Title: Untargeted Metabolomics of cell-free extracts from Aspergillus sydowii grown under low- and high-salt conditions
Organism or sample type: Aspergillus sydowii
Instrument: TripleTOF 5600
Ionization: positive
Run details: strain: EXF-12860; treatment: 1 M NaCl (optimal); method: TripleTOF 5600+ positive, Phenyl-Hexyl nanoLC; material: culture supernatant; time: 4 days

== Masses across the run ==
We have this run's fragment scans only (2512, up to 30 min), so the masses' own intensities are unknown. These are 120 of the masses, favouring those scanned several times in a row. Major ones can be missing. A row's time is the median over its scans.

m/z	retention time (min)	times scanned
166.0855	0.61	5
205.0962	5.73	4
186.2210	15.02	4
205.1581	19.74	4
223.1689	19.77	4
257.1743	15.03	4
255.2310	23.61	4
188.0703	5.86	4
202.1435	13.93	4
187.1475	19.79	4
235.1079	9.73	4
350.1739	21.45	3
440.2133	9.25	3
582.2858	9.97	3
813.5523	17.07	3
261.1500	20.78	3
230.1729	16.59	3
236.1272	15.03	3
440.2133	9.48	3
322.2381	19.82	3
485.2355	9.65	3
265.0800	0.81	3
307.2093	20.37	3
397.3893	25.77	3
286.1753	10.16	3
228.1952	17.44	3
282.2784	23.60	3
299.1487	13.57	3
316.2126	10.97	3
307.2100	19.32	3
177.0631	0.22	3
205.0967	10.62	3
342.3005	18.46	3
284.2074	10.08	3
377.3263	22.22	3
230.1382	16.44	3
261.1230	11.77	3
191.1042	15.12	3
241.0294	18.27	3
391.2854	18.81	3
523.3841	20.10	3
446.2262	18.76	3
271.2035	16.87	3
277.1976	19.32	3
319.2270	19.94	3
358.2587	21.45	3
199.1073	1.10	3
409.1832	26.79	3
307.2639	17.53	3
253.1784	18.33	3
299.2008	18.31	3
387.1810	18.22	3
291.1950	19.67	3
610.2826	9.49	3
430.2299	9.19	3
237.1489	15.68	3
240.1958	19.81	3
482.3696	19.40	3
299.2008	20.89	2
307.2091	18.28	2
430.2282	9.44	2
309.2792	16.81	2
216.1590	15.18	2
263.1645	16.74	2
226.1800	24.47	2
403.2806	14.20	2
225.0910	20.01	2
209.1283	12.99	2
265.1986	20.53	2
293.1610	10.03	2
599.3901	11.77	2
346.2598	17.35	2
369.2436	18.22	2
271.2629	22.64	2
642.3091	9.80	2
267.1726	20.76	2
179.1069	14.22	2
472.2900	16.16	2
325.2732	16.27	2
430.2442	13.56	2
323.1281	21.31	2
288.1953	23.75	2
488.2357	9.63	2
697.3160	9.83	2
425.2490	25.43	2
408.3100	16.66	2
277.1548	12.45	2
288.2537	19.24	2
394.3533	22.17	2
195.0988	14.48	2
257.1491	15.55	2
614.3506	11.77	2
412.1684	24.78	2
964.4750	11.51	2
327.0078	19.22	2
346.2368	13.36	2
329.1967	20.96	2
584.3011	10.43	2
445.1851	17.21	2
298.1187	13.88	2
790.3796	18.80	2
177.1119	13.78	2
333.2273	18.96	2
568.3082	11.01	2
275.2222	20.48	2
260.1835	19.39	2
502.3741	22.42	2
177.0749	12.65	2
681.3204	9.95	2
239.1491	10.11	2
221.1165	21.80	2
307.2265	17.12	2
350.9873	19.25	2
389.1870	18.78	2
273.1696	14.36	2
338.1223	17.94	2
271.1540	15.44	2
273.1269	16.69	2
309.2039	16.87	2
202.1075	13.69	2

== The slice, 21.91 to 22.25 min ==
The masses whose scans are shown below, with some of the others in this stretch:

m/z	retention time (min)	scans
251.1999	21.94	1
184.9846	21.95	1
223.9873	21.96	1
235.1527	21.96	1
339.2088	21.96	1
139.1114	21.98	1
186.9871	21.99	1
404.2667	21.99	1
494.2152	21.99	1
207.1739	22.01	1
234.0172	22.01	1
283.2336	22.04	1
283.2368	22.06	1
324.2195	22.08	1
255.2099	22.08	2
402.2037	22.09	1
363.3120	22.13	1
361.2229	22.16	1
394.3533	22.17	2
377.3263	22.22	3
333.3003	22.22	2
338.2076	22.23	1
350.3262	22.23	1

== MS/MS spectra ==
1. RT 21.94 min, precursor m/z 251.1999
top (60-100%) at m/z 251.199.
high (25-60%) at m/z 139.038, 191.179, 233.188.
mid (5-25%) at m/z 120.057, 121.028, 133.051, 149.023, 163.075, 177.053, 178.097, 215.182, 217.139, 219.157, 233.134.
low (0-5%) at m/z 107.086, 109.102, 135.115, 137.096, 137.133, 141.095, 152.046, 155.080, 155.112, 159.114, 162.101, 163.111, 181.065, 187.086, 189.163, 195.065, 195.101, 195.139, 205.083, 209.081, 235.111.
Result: Tentatively Sclareolide, CC1(C)CCCC2(C)C1CCC1(C)OC(=O)CC12 (C16H26O2, [M+H]+).

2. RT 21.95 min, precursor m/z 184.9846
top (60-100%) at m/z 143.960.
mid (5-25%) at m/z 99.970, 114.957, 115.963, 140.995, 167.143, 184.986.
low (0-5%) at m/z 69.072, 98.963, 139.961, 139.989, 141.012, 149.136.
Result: Likely inorganic or metal-containing ion. Confidence 0.80.

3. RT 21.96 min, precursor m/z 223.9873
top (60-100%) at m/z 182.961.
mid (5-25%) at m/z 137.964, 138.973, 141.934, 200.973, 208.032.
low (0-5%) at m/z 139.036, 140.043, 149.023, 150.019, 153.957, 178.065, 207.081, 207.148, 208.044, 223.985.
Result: Likely inorganic or metal-containing ion. Confidence 0.80.

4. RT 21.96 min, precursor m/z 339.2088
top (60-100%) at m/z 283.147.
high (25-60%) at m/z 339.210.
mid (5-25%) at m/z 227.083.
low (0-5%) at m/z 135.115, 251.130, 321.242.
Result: Mass differences fit C4H8 to 283.147. Candidate ion formulas, none certain: C21H27N2O2+, score 0.19.

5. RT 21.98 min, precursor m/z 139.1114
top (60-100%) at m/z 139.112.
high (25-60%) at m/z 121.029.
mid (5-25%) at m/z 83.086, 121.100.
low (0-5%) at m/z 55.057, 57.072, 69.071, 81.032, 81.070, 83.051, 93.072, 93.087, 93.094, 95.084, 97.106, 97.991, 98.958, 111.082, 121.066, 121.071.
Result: Ion C9H15O+, likely [M+H]+ of C9H14O; structure open.

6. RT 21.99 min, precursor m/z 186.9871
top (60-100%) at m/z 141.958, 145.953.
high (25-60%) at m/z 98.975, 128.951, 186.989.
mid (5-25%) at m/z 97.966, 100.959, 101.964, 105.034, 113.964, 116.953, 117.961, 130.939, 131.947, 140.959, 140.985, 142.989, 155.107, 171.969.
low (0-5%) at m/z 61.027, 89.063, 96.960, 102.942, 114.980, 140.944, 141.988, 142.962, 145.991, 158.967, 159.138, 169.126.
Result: Likely inorganic or metal-containing ion. Confidence 0.80.

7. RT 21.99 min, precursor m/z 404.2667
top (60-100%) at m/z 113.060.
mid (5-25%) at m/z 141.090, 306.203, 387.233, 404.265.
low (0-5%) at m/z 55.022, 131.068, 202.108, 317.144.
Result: Candidate ion formulas, none certain: C20H38NO7+, score 0.10.

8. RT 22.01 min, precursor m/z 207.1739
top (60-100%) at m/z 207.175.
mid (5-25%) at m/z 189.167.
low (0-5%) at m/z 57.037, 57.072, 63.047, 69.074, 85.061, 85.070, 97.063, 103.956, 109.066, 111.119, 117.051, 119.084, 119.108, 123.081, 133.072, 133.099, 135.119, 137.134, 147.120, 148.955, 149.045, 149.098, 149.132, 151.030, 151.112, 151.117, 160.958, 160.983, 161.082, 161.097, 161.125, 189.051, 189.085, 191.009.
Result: Composition C14H23O+; not identified further.

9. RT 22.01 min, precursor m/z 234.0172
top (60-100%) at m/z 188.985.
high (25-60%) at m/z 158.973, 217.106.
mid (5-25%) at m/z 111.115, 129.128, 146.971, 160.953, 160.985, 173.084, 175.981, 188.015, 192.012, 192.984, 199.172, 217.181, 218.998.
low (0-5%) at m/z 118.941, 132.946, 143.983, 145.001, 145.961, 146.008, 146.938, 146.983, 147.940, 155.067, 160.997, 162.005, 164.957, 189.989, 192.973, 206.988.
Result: Likely inorganic or metal-containing ion. Confidence 0.80.

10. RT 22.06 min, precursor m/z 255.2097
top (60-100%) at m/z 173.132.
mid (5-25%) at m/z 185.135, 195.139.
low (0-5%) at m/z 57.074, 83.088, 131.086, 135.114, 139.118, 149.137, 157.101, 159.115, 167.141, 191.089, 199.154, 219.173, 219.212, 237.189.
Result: Candidate ion formulas, none certain: C19H27+, score 0.19.

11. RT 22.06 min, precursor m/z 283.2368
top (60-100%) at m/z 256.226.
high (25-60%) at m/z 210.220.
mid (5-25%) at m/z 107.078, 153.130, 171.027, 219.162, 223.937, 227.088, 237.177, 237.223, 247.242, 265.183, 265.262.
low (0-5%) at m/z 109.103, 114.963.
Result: Mass differences fit HCN to 256.226. Candidate ion formulas, none certain: C16H31N2O2+, score 0.28.

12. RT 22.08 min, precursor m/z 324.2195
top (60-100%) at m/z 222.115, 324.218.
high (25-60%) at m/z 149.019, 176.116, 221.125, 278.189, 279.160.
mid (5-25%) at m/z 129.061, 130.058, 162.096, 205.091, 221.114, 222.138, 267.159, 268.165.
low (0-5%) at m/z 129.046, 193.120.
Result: Composition C18H30NO4+; not identified further. A better scan would help confirm this.

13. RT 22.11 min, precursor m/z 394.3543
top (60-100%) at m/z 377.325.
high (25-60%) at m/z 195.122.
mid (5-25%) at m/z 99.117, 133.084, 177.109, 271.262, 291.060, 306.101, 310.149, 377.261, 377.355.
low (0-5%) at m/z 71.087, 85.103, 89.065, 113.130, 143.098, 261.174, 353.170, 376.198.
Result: Tentative composition C21H48NO5+. This ion alone may not settle the call. Confidence 0.72.
Peak formulas, by exact mass:
99.117 C7H15+
195.122 C8H19O5+
377.325 C21H45O5+

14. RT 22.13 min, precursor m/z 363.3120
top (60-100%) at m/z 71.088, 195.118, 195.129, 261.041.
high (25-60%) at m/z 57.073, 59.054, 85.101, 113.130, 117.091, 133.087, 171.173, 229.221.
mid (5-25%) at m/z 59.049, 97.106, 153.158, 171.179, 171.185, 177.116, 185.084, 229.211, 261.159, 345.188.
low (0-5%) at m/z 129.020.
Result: Tentative composition C20H43O5+.

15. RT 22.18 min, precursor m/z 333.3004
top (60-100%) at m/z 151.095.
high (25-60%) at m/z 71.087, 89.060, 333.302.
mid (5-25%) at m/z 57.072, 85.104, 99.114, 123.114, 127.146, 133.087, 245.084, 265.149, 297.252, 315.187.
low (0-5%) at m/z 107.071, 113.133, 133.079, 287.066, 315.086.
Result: Ion C19H41O4+, likely [M+H]+ of C19H40O4; structure open. A better scan would help confirm this. Confidence 0.84.
Peak formulas, by exact mass:
113.133 C8H17+
151.095 C6H15O4+
333.302 precursor
Structure candidates for C19H40O4 [M+H]+, most likely first:
2-[2-(2-tridecoxyethoxy)ethoxy]ethanol, CCCCCCCCCCCCCOCCOCCOCCO, p=0.37
2-[2-[2-(2-pentyloctoxy)ethoxy]ethoxy]ethanol, CCCCCCC(CCCCC)COCCOCCOCCO, p=0.04
2-[2-(2-tridecan-6-yloxyethoxy)ethoxy]ethanol, CCCCCCCC(CCCCC)OCCOCCOCCO, p=0.03
1-[2-[2-(2-hexoxyethoxy)ethoxy]ethoxy]heptane, CCCCCCCOCCOCCOCCOCCCCCC, p=0.03
2-[2-(2-tridecan-2-yloxyethoxy)ethoxy]ethanol, CCCCCCCCCCCC(C)OCCOCCOCCO, p=0.03
none of these, p=0.50

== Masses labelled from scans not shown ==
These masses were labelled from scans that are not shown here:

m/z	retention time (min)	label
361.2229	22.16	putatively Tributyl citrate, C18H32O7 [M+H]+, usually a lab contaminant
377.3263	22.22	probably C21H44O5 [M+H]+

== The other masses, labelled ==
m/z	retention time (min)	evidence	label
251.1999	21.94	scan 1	tentatively Sclareolide, C16H26O2 [M+H]+
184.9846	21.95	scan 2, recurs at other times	probably an inorganic or metal-containing ion (perhaps background, or a peak's tail)
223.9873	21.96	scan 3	probably an inorganic or metal-containing ion
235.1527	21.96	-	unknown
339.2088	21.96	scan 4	unknown
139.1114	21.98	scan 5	probably C9H14O [M+H]+
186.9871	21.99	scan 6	probably an inorganic or metal-containing ion
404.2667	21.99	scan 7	unknown
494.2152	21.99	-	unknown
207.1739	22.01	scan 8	probably C14H23O+
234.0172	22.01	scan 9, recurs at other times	probably an inorganic or metal-containing ion (perhaps background, or a peak's tail)
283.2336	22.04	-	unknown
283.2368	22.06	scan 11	unknown
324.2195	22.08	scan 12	probably C18H30NO4+
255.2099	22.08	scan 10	unknown
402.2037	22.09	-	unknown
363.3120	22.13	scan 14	tentatively C20H43O5+
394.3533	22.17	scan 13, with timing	probably [M+NH4]+ of the molecule that gives 377.3263 (C21H44O5)
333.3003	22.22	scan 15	probably C19H40O4 [M+H]+
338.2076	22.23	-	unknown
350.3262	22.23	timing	probably [M+NH4]+ of the molecule that gives 333.3003 (C19H40O4)

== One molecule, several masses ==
- At 22.22 min, 2 masses probably come from one molecule, C21H44O5: 377.3263 [M+H]+ and 394.3533 [M+NH4]+.
- At 22.22 min, 2 masses probably come from one molecule, C19H40O4: 333.3003 [M+H]+ and 350.3262 [M+NH4]+.